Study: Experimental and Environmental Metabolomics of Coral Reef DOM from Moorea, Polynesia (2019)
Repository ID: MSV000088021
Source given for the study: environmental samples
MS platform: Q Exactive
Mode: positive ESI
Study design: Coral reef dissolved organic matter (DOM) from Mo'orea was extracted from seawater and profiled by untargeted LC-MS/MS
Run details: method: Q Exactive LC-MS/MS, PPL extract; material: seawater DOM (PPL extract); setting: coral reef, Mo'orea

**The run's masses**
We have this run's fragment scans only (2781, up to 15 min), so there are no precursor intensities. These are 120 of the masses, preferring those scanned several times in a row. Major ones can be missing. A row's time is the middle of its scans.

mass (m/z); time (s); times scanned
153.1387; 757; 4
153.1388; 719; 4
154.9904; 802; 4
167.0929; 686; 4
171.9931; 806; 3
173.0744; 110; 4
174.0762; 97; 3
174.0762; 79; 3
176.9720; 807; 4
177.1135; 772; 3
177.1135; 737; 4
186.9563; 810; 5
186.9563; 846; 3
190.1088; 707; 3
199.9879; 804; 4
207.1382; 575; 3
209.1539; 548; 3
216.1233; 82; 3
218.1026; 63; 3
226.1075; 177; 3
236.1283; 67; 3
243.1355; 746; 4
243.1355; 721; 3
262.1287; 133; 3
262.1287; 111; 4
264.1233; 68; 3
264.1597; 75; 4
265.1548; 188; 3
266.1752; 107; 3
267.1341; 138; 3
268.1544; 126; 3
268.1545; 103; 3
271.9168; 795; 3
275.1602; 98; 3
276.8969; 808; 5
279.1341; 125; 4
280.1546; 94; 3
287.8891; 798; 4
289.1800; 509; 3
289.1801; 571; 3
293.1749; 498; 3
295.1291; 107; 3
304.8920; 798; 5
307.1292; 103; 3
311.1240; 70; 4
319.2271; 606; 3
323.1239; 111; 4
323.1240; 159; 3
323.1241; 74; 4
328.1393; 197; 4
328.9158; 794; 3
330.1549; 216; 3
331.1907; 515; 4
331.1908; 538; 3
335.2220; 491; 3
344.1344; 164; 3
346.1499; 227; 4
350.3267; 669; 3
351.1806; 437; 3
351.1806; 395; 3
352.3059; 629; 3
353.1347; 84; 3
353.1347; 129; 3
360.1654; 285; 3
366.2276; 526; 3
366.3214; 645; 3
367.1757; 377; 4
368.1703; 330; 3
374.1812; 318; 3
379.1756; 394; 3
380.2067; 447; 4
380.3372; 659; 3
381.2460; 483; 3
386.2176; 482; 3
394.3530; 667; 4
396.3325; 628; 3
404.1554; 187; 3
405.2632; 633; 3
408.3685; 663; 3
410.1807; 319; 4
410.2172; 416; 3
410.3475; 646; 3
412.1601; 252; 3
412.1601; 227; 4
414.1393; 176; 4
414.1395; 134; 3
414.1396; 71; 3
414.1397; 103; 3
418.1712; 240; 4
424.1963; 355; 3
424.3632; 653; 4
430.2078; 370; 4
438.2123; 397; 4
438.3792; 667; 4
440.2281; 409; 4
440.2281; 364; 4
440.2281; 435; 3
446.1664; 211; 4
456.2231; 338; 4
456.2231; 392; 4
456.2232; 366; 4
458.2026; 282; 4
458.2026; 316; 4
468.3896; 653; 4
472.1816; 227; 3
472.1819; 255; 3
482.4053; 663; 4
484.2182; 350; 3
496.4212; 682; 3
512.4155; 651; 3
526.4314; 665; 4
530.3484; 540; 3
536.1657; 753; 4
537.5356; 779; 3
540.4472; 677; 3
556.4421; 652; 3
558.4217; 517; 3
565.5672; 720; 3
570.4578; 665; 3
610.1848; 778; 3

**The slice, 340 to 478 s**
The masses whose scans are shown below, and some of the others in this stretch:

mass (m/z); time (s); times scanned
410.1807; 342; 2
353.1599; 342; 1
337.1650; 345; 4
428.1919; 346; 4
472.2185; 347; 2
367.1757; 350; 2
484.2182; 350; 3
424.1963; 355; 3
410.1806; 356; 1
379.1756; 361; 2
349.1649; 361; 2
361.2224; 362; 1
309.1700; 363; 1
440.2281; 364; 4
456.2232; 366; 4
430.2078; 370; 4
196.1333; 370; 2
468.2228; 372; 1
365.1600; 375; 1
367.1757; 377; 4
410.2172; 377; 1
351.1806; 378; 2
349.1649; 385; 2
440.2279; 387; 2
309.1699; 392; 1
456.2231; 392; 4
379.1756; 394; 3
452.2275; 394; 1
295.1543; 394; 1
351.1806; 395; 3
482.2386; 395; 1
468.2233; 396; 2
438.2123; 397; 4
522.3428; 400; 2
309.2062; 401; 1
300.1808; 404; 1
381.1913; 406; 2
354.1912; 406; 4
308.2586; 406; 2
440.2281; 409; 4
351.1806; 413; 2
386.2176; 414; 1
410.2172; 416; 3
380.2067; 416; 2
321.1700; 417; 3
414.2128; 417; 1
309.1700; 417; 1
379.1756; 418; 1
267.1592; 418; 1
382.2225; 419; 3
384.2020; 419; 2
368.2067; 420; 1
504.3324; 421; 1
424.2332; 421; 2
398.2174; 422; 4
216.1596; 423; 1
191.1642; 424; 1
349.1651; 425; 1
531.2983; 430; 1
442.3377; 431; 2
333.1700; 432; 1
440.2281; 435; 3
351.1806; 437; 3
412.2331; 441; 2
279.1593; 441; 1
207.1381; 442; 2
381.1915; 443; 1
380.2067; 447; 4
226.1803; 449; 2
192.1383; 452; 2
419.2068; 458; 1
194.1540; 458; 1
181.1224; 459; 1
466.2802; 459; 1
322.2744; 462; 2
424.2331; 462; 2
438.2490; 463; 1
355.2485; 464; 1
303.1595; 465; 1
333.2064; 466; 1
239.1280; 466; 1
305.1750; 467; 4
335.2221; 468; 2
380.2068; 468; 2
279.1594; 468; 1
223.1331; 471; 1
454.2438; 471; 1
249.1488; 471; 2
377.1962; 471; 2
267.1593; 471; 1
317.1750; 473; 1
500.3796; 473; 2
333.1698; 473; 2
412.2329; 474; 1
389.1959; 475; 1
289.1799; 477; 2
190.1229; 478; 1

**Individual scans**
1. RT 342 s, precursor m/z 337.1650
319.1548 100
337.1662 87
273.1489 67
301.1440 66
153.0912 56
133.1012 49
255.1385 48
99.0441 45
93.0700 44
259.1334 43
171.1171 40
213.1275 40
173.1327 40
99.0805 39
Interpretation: Ion formula C18H25O6+; adduct and structure open. Estimated probability 1.00.
Fragment ions:
93.0700 = C7H9+
99.0441 = C5H7O2+
99.0805 = C6H11O+
153.0912 = C9H13O2+
171.1171 = C13H15+
173.1327 = C13H17+
213.1275 = C15H17O+
255.1385 = C17H19O2+
259.1334 = C16H19O3+
273.1489 = C17H21O3+
301.1440 = C18H21O4+
319.1548 = C18H23O5+
337.1662 = C18H25O6+ precursor

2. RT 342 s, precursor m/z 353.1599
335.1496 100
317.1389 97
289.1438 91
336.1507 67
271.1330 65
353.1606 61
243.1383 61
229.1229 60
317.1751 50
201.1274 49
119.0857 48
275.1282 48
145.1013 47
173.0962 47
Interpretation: Ion formula C18H25O7+; adduct and structure open. Estimated probability 1.00.
Fragment ions:
119.0857 = C9H11+
173.0962 = C12H13O+
201.1274 = C14H17O+
229.1229 = C15H17O2+
243.1383 = C16H19O2+
271.1330 = C17H19O3+
275.1282 = C16H19O4+
289.1438 = C17H21O4+
317.1389 = C18H21O5+
335.1496 = C18H23O6+
353.1606 = C18H25O7+ precursor

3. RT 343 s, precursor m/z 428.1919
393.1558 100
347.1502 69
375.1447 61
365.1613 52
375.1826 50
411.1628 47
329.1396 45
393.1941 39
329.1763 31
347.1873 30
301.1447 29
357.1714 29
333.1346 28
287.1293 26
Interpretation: Likely formula C20H26O9 ([M+NH4]+, ion C20H30NO9+). Estimated probability 0.97.
Fragment ions:
301.1447 = C18H21O4+
329.1396 = C19H21O5+
333.1346 = C18H21O6+
347.1502 = C19H23O6+
375.1447 = C20H23O7+
393.1558 = C20H25O8+

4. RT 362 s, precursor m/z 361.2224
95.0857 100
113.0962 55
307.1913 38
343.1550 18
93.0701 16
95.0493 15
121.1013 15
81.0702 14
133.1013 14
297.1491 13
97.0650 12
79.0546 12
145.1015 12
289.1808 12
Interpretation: Likely formula C18H32O7 ([M+H]+, ion C18H33O7+). Estimated probability 0.84.
Fragment ions:
79.0546 = C6H7+
81.0702 = C6H9+
93.0701 = C7H9+
95.0493 = C6H7O+
95.0857 = C7H11+
97.0650 = C6H9O+
113.0962 = C7H13O+
121.1013 = C9H13+
289.1808 = C18H25O3+
307.1913 = C18H27O4+

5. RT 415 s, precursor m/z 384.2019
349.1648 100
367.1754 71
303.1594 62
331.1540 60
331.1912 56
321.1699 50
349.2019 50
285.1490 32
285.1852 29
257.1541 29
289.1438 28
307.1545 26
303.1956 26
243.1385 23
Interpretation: Likely formula C19H26O7 ([M+NH4]+, ion C19H30NO7+). Estimated probability 0.99.
Fragment ions:
243.1385 = C16H19O2+
257.1541 = C17H21O2+
285.1490 = C18H21O3+
289.1438 = C17H21O4+
303.1594 = C18H23O4+
307.1545 = C17H23O5+
321.1699 = C18H25O5+
331.1540 = C19H23O5+
349.1648 = C19H25O6+
367.1754 = C19H27O7+

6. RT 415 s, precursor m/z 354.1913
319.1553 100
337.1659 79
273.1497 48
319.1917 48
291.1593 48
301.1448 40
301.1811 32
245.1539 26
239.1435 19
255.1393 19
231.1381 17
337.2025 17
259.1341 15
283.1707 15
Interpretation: Likely formula C18H24O6 ([M+NH4]+, ion C18H28NO6+). Estimated probability 0.97.
Fragment ions:
231.1381 = C15H19O2+
239.1435 = C17H19O+
245.1539 = C16H21O2+
259.1341 = C16H19O3+
273.1497 = C17H21O3+
291.1593 = C17H23O4+
301.1448 = C18H21O4+
319.1553 = C18H23O5+
337.1659 = C18H25O6+

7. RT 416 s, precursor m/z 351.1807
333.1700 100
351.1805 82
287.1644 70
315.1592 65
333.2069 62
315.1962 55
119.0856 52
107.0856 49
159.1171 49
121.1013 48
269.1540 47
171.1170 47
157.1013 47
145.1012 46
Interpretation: Ion formula C19H27O6+; adduct and structure open. Estimated probability 1.00.
Fragment ions:
107.0856 = C8H11+
119.0856 = C9H11+
121.1013 = C9H13+
157.1013 = C12H13+
159.1171 = C12H15+
171.1170 = C13H15+
269.1540 = C18H21O2+
287.1644 = C18H23O3+
315.1592 = C19H23O4+
333.1700 = C19H25O5+
351.1805 = C19H27O6+ precursor

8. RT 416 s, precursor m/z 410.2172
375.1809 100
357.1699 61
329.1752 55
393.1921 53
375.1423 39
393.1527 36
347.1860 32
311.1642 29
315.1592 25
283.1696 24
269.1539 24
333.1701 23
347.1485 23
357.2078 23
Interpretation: Likely formula C21H28O7 ([M+NH4]+, ion C21H32NO7+). Estimated probability 0.97.
Fragment ions:
269.1539 = C18H21O2+
283.1696 = C19H23O2+
311.1642 = C20H23O3+
315.1592 = C19H23O4+
329.1752 = C20H25O4+
333.1701 = C19H25O5+
347.1485 = C19H23O6+
347.1860 = C20H27O5+
357.1699 = C21H25O5+
375.1809 = C21H27O6+
393.1921 = C21H29O7+

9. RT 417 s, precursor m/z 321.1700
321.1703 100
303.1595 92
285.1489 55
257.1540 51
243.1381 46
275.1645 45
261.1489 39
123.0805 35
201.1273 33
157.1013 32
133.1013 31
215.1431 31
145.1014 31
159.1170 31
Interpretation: Ion formula C18H25O5+; adduct and structure open. Estimated probability 1.00.
Fragment ions:
123.0805 = C8H11O+
157.1013 = C12H13+
159.1170 = C12H15+
201.1273 = C14H17O+
215.1431 = C15H19O+
243.1381 = C16H19O2+
257.1540 = C17H21O2+
261.1489 = C16H21O3+
275.1645 = C17H23O3+
285.1489 = C18H21O3+
303.1595 = C18H23O4+
321.1703 = C18H25O5+ precursor

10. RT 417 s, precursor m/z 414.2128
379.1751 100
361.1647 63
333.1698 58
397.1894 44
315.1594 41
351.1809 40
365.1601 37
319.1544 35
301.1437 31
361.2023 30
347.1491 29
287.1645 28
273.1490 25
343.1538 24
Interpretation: Likely formula C20H28O8 ([M+NH4]+, ion C20H32NO8+). Estimated probability 0.97.
Fragment ions:
273.1490 = C17H21O3+
287.1645 = C18H23O3+
301.1437 = C18H21O4+
315.1594 = C19H23O4+
319.1544 = C18H23O5+
333.1698 = C19H25O5+
343.1538 = C20H23O5+
347.1491 = C19H23O6+
351.1809 = C19H27O6+
361.1647 = C20H25O6+
365.1601 = C19H25O7+
379.1751 = C20H27O7+

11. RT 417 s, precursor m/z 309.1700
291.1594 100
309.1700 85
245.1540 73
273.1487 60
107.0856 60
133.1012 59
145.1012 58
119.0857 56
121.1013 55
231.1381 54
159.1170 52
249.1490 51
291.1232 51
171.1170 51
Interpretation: Ion formula probably C17H25O5+. Estimated probability 0.79.
Fragment ions:
107.0856 = C8H11+
119.0857 = C9H11+
121.1013 = C9H13+
159.1170 = C12H15+
171.1170 = C13H15+
231.1381 = C15H19O2+
245.1540 = C16H21O2+
249.1490 = C15H21O3+
273.1487 = C17H21O3+
291.1594 = C17H23O4+
309.1700 = C17H25O5+ precursor

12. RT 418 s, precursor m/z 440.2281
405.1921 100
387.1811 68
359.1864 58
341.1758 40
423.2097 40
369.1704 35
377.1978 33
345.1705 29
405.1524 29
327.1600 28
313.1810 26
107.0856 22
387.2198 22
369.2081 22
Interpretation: Likely formula C22H30O8 ([M+NH4]+, ion C22H34NO8+). Estimated probability 0.95.
Fragment ions:
107.0856 = C8H11+
313.1810 = C20H25O3+
327.1600 = C20H23O4+
341.1758 = C21H25O4+
345.1705 = C20H25O5+
359.1864 = C21H27O5+
369.1704 = C22H25O5+
387.1811 = C22H27O6+
405.1921 = C22H29O7+

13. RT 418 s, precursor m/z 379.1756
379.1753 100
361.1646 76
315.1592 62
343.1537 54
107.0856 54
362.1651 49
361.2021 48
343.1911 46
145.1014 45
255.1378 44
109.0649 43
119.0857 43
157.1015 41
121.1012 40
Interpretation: Ion formula C20H27O7+; adduct and structure open. Estimated probability 1.00.
Fragment ions:
107.0856 = C8H11+
109.0649 = C7H9O+
119.0857 = C9H11+
121.1012 = C9H13+
157.1015 = C12H13+
255.1378 = C17H19O2+
315.1592 = C19H23O4+
343.1537 = C20H23O5+
361.1646 = C20H25O6+
379.1753 = C20H27O7+ precursor

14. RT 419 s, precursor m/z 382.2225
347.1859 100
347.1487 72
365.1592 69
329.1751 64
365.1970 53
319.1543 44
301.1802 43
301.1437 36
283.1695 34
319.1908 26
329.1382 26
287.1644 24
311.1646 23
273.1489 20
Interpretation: Likely formula C20H28O6 ([M+NH4]+, ion C20H32NO6+). Estimated probability 0.97.
Fragment ions:
273.1489 = C17H21O3+
283.1695 = C19H23O2+
287.1644 = C18H23O3+
301.1437 = C18H21O4+
301.1802 = C19H25O3+
311.1646 = C20H23O3+
319.1543 = C18H23O5+
319.1908 = C19H27O4+
329.1751 = C20H25O4+
347.1859 = C20H27O5+
365.1970 = C20H29O6+

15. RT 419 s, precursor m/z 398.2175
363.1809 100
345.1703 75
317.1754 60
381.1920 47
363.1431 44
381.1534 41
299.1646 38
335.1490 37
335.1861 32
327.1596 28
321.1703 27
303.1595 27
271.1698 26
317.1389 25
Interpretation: Likely formula C20H28O7 ([M+NH4]+, ion C20H32NO7+). Estimated probability 0.98.
Fragment ions:
271.1698 = C18H23O2+
299.1646 = C19H23O3+
303.1595 = C18H23O4+
317.1389 = C18H21O5+
317.1754 = C19H25O4+
321.1703 = C18H25O5+
327.1596 = C20H23O4+
335.1490 = C18H23O6+
335.1861 = C19H27O5+
345.1703 = C20H25O5+
363.1809 = C20H27O6+
381.1920 = C20H29O7+

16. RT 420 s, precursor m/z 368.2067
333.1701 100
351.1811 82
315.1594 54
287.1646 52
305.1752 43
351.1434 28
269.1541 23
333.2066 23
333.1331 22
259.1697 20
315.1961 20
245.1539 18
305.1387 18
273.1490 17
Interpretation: Likely formula C19H26O6 ([M+NH4]+, ion C19H30NO6+). Estimated probability 0.98.
Fragment ions:
245.1539 = C16H21O2+
259.1697 = C17H23O2+
269.1541 = C18H21O2+
273.1490 = C17H21O3+
287.1646 = C18H23O3+
305.1387 = C17H21O5+
305.1752 = C18H25O4+
315.1594 = C19H23O4+
333.1701 = C19H25O5+
351.1811 = C19H27O6+

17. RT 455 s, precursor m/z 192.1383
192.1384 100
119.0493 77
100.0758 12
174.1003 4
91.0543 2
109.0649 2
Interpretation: Best structure, with high confidence: DEET, CCN(CC)C(=O)c1cccc(C)c1 (C12H17NO, [M+H]+). Estimated probability 0.93. Likely class: Benzene and substituted derivatives.
Candidates for C12H17NO [M+H]+, with the chance of each:
DEET, CCN(CC)C(=O)c1cccc(C)c1 93%
something else 7%
Fragment ions:
100.0758 = C5H10NO+ from *C(=O)N(CC)CC
119.0493 = C8H7O+ from *C(=O)c1cccc(C)c1
192.1384 = C12H18NO+ precursor

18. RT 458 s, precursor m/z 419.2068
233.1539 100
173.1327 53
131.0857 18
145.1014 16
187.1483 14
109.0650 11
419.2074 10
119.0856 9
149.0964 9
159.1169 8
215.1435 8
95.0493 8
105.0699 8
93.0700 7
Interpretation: Likely formula C23H30O7 ([M+H]+, ion C23H31O7+). Estimated probability 0.74.
Fragment ions:
93.0700 = C7H9+
95.0493 = C6H7O+
105.0699 = C8H9+
109.0650 = C7H9O+
119.0856 = C9H11+
131.0857 = C10H11+
149.0964 = C10H13O+
159.1169 = C12H15+
173.1327 = C13H17+
187.1483 = C14H19+
215.1435 = C15H19O+
233.1539 = C15H21O2+
419.2074 = C23H31O7+ precursor

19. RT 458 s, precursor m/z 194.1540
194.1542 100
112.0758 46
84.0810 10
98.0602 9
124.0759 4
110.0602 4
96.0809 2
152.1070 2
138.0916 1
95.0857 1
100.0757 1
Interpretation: Ion formula C12H20NO+; adduct and structure open. Estimated probability 1.00.
Fragment ions:
84.0810 = C5H10N+
96.0809 = C6H10N+
98.0602 = C5H8NO+
110.0602 = C6H8NO+
112.0758 = C6H10NO+
124.0759 = C7H10NO+
152.1070 = C9H14NO+
194.1542 = C12H20NO+ precursor

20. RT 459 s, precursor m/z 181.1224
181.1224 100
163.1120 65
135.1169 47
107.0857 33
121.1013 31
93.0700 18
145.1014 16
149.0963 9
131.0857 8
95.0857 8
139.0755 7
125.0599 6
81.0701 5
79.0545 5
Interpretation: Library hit: Dihydroactinidiolide; C11H16O2; [M+H]+; CC1(C)CCCC2(C)OC(=O)C=C12. Compound class: Organoheterocyclic compounds > Benzofurans.
Fragment ions:
79.0545 = C6H7+
81.0701 = C6H9+
93.0700 = C7H9+
95.0857 = C7H11+
107.0857 = C8H11+
121.1013 = C9H13+
125.0599 = C7H9O2+
135.1169 = C10H15+
139.0755 = C8H11O2+
163.1120 = C11H15O+
181.1224 = C11H17O2+ precursor

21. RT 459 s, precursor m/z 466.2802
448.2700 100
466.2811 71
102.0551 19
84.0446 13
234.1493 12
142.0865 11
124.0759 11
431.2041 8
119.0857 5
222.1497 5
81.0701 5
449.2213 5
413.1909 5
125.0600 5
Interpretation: Ion formula C25H40NO7+; adduct and structure open. Estimated probability 1.00.
Fragment ions:
81.0701 = C6H9+
84.0446 = C4H6NO+
102.0551 = C4H8NO2+
119.0857 = C9H11+
124.0759 = C7H10NO+
125.0600 = C7H9O2+
142.0865 = C7H12NO2+
222.1497 = C13H20NO2+
234.1493 = C14H20NO2+
448.2700 = C25H38NO6+
466.2811 = C25H40NO7+ precursor

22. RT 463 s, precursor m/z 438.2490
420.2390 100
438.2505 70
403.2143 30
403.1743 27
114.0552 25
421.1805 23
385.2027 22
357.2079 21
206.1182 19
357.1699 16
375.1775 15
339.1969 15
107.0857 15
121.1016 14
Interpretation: Ion formula C23H36NO7+; adduct and structure open. Estimated probability 0.96.
Fragment ions:
107.0857 = C8H11+
121.1016 = C9H13+
206.1182 = C12H16NO2+
339.1969 = C22H27O3+
357.1699 = C21H25O5+
420.2390 = C23H34NO6+
438.2505 = C23H36NO7+ precursor

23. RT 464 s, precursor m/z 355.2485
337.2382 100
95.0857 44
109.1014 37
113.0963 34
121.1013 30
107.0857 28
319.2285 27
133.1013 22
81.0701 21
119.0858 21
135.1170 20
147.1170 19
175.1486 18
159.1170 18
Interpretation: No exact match. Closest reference: FA 18:2;O3 ([M+H-H2O]+ 311.2217), shifted by +44.0262 (+C2H4O). Ion formula C20H35O5+. The formula is firmer than the structure.
Fragment ions:
81.0701 = C6H9+
95.0857 = C7H11+
107.0857 = C8H11+
109.1014 = C8H13+
113.0963 = C7H13O+
119.0858 = C9H11+
121.1013 = C9H13+
135.1170 = C10H15+
147.1170 = C11H15+
159.1170 = C12H15+
337.2382 = C20H33O4+

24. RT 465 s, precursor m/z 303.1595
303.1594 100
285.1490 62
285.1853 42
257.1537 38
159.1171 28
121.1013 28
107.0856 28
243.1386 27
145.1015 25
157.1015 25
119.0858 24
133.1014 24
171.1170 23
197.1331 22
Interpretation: Ion formula C18H23O4+; adduct and structure open. Estimated probability 1.00.
Fragment ions:
107.0856 = C8H11+
119.0858 = C9H11+
121.1013 = C9H13+
157.1015 = C12H13+
159.1171 = C12H15+
171.1170 = C13H15+
197.1331 = C15H17+
243.1386 = C16H19O2+
257.1537 = C17H21O2+
285.1490 = C18H21O3+
303.1594 = C18H23O4+ precursor

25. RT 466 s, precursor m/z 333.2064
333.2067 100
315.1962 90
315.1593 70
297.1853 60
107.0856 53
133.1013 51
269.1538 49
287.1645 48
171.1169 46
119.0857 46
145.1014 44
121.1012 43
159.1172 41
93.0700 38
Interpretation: Ion formula C20H29O4+; adduct and structure open. Estimated probability 1.00.
Fragment ions:
93.0700 = C7H9+
107.0856 = C8H11+
119.0857 = C9H11+
121.1012 = C9H13+
159.1172 = C12H15+
171.1169 = C13H15+
269.1538 = C18H21O2+
287.1645 = C18H23O3+
297.1853 = C20H25O2+
315.1962 = C20H27O3+
333.2067 = C20H29O4+ precursor

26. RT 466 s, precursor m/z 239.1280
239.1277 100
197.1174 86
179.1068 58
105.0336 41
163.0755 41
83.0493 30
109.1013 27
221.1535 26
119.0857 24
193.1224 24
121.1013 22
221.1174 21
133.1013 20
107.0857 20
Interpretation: Likely formula C13H18O4 ([M+H]+, ion C13H19O4+). Estimated probability 0.95.
Fragment ions:
83.0493 = C5H7O+
105.0336 = C7H5O+
107.0857 = C8H11+
109.1013 = C8H13+
119.0857 = C9H11+
121.1013 = C9H13+
163.0755 = C10H11O2+
179.1068 = C11H15O2+
193.1224 = C12H17O2+
197.1174 = C11H17O3+
221.1174 = C13H17O3+
239.1277 = C13H19O4+ precursor

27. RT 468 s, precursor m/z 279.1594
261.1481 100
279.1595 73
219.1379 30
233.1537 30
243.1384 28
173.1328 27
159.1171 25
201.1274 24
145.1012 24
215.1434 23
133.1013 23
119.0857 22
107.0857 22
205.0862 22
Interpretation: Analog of parthenolide (C=C1C(=O)OC2C1CCC(C)=CCCC1(C)OC21); mass difference +30.0106, +CH2O. So [M+H]+ of C16H22O4. The scaffold is a hypothesis.
Fragment ions:
107.0857 = C8H11+
119.0857 = C9H11+
159.1171 = C12H15+
201.1274 = C14H17O+
205.0862 = C12H13O3+
215.1434 = C15H19O+
219.1379 = C14H19O2+
233.1537 = C15H21O2+
243.1384 = C16H19O2+
261.1481 = C16H21O3+
279.1595 = C16H23O4+ precursor

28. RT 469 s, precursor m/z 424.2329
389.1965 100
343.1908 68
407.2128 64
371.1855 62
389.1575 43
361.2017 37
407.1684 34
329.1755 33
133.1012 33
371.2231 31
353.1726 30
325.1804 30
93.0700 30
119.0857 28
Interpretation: Likely formula C22H30O7 ([M+NH4]+, ion C22H34NO7+). Estimated probability 0.97.
Fragment ions:
93.0700 = C7H9+
119.0857 = C9H11+
325.1804 = C21H25O3+
329.1755 = C20H25O4+
343.1908 = C21H27O4+
361.2017 = C21H29O5+
371.1855 = C22H27O5+
389.1965 = C22H29O6+

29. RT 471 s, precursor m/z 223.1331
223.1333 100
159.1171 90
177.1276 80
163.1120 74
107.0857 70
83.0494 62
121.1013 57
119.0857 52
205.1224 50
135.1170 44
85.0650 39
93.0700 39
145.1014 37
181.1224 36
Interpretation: Likely formula C13H18O3 ([M+H]+, ion C13H19O3+). Estimated probability 0.85.
Fragment ions:
83.0494 = C5H7O+
85.0650 = C5H9O+
93.0700 = C7H9+
107.0857 = C8H11+
119.0857 = C9H11+
121.1013 = C9H13+
135.1170 = C10H15+
159.1171 = C12H15+
163.1120 = C11H15O+
177.1276 = C12H17O+
181.1224 = C11H17O2+
205.1224 = C13H17O2+
223.1333 = C13H19O3+ precursor

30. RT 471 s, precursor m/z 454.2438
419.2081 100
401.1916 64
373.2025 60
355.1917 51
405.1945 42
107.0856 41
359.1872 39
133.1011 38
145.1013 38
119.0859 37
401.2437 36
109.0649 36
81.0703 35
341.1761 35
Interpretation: Likely formula C23H32O8 ([M+NH4]+, ion C23H36NO8+). Estimated probability 0.94.
Fragment ions:
81.0703 = C6H9+
107.0856 = C8H11+
109.0649 = C7H9O+
119.0859 = C9H11+
341.1761 = C21H25O4+
355.1917 = C22H27O4+
419.2081 = C23H31O7+

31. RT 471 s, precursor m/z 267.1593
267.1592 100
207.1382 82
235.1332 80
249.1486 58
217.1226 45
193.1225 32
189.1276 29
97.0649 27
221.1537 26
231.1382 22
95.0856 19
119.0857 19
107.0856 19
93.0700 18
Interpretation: Ion formula C15H23O4+; adduct and structure open. Estimated probability 1.00.
Fragment ions:
93.0700 = C7H9+
95.0856 = C7H11+
97.0649 = C6H9O+
107.0856 = C8H11+
119.0857 = C9H11+
189.1276 = C13H17O+
193.1225 = C12H17O2+
207.1382 = C13H19O2+
217.1226 = C14H17O2+
221.1537 = C14H21O2+
231.1382 = C15H19O2+
235.1332 = C14H19O3+
249.1486 = C15H21O3+
267.1592 = C15H23O4+ precursor

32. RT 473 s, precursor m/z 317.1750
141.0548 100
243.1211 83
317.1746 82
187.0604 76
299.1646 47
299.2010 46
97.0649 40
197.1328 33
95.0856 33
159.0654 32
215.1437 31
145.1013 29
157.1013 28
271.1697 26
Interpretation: Ion formula C19H25O4+; adduct and structure open. Estimated probability 0.99.
Fragment ions:
95.0856 = C7H11+
97.0649 = C6H9O+
141.0548 = C7H9O3+
157.1013 = C12H13+
159.0654 = C7H11O4+
197.1328 = C15H17+
215.1437 = C15H19O+
271.1697 = C18H23O2+
299.1646 = C19H23O3+
317.1746 = C19H25O4+ precursor

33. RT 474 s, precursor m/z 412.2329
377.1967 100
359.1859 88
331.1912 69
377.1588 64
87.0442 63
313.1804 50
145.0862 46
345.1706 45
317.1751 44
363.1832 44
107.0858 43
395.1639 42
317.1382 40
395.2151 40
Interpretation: Likely formula C21H30O7 ([M+NH4]+, ion C21H34NO7+). Estimated probability 0.97.
Fragment ions:
87.0442 = C4H7O2+
107.0858 = C8H11+
313.1804 = C20H25O3+
317.1382 = C18H21O5+
317.1751 = C19H25O4+
331.1912 = C20H27O4+
345.1706 = C20H25O5+
359.1859 = C21H27O5+
377.1967 = C21H29O6+

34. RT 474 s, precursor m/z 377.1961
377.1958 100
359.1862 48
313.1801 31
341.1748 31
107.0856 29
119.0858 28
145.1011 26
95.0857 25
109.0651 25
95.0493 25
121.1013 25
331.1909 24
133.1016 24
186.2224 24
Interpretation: Appears at about the same time as scan 33, and the two masses fit one molecule, C21H30O7, as [M+NH4]+ there and [M+H-H2O]+ here. So this ion is probably C21H29O6+.
Fragment ions:
95.0493 = C6H7O+
95.0857 = C7H11+
107.0856 = C8H11+
109.0651 = C7H9O+
119.0858 = C9H11+
121.1013 = C9H13+
313.1801 = C20H25O3+
331.1909 = C20H27O4+
341.1748 = C21H25O4+
359.1862 = C21H27O5+
377.1958 = C21H29O6+ precursor

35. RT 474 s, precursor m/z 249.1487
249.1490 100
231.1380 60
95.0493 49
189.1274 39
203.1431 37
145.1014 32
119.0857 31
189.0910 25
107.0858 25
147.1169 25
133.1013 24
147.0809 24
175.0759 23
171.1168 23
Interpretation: Ion formula C15H21O3+; adduct and structure open. Estimated probability 1.00. Likely class: Prenol lipids.
Fragment ions:
95.0493 = C6H7O+
107.0858 = C8H11+
119.0857 = C9H11+
147.0809 = C10H11O+
147.1169 = C11H15+
171.1168 = C13H15+
175.0759 = C11H11O2+
189.0910 = C12H13O2+
189.1274 = C13H17O+
203.1431 = C14H19O+
231.1380 = C15H19O2+
249.1490 = C15H21O3+ precursor

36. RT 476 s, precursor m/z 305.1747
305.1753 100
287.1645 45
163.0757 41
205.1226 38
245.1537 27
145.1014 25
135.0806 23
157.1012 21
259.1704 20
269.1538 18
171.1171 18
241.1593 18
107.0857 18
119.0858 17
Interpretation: Ion formula C18H25O4+; adduct and structure open. Estimated probability 1.00.
Fragment ions:
107.0857 = C8H11+
119.0858 = C9H11+
135.0806 = C9H11O+
157.1012 = C12H13+
163.0757 = C10H11O2+
171.1171 = C13H15+
205.1226 = C13H17O2+
241.1593 = C17H21O+
245.1537 = C16H21O2+
259.1704 = C17H23O2+
269.1538 = C18H21O2+
287.1645 = C18H23O3+
305.1753 = C18H25O4+ precursor

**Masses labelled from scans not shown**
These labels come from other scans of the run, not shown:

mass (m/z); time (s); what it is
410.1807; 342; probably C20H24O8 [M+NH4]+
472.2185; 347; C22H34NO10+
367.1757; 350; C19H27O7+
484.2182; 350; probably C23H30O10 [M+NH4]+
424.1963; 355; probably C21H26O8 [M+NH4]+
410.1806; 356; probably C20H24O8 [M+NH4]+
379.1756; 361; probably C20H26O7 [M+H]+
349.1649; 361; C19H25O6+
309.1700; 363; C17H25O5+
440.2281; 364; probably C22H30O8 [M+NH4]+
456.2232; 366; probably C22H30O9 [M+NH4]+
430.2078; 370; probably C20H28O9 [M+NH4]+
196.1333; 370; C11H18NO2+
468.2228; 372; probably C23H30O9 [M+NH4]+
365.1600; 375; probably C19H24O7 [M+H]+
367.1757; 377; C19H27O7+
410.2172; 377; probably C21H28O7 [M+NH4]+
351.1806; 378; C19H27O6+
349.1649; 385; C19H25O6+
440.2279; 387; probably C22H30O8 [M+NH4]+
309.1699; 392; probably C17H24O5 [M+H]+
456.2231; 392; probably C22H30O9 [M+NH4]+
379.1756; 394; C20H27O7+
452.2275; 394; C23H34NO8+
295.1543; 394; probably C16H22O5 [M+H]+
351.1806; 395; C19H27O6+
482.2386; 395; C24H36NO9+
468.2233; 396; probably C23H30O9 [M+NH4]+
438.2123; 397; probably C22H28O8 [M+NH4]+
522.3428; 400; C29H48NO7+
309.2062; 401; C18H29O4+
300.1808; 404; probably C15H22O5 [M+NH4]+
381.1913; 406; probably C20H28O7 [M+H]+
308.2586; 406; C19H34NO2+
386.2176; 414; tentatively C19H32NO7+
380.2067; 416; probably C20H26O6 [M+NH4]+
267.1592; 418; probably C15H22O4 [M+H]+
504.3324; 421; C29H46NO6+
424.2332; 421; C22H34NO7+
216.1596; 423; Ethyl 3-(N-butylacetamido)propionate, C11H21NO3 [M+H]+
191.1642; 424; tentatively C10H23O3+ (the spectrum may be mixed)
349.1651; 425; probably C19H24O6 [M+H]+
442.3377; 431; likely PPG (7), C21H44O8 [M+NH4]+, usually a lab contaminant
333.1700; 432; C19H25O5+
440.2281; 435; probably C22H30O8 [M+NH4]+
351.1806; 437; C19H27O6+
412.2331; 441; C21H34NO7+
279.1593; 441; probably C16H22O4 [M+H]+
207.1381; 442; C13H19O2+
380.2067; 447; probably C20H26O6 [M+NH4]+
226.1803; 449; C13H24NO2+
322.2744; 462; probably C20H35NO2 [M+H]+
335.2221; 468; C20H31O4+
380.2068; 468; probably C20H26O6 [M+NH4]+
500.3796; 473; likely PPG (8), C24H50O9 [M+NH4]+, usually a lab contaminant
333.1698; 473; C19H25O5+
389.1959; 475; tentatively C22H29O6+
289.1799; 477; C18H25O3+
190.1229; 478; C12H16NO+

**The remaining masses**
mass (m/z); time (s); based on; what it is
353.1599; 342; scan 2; C18H25O7+
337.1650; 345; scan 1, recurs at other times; C18H25O6+ (perhaps background, or a peak's tail)
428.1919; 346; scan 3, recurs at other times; probably C20H26O9 [M+NH4]+ (perhaps background, or a peak's tail)
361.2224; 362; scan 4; probably C18H32O7 [M+H]+
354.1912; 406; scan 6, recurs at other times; probably C18H24O6 [M+NH4]+ (perhaps background, or a peak's tail)
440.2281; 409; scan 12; probably C22H30O8 [M+NH4]+
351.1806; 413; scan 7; C19H27O6+
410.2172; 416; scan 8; probably C21H28O7 [M+NH4]+
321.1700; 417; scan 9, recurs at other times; C18H25O5+ (perhaps background, or a peak's tail)
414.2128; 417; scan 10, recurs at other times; probably C20H28O8 [M+NH4]+ (perhaps background, or a peak's tail)
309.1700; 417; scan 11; tentatively C17H25O5+
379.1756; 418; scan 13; C20H27O7+
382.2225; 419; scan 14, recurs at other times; probably C20H28O6 [M+NH4]+ (perhaps background, or a peak's tail)
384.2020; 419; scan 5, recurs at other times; probably C19H26O7 [M+NH4]+ (perhaps background, or a peak's tail)
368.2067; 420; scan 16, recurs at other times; probably C19H26O6 [M+NH4]+ (perhaps background, or a peak's tail)
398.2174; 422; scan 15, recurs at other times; probably C20H28O7 [M+NH4]+ (perhaps background, or a peak's tail)
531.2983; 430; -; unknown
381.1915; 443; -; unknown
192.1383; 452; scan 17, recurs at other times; DEET, C12H17NO [M+H]+ (perhaps background, or a peak's tail)
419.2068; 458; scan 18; probably C23H30O7 [M+H]+
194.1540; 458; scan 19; C12H20NO+
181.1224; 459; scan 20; putatively Dihydroactinidiolide, C11H16O2 [M+H]+
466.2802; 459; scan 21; C25H40NO7+
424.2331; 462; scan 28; probably C22H30O7 [M+NH4]+
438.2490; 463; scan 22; C23H36NO7+
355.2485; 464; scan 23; C20H35O5+
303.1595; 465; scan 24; C18H23O4+
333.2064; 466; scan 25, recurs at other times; C20H29O4+ (perhaps background, or a peak's tail)
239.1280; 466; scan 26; probably C13H18O4 [M+H]+
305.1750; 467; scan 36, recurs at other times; C18H25O4+ (perhaps background, or a peak's tail)
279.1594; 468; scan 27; probably C16H22O4 [M+H]+
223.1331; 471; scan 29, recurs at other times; probably C13H18O3 [M+H]+ (perhaps background, or a peak's tail)
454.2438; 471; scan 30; probably C23H32O8 [M+NH4]+
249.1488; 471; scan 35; C15H21O3+
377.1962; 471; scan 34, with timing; probably [M+H-H2O]+ of the molecule that gives 412.2329 (C21H30O7)
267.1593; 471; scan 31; C15H23O4+
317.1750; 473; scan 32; C19H25O4+
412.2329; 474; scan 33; probably C21H30O7 [M+NH4]+

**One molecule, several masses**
- At 474 s, 2 masses probably come from one molecule, C21H30O7: 412.2329 [M+NH4]+ and 377.1962 [M+H-H2O]+.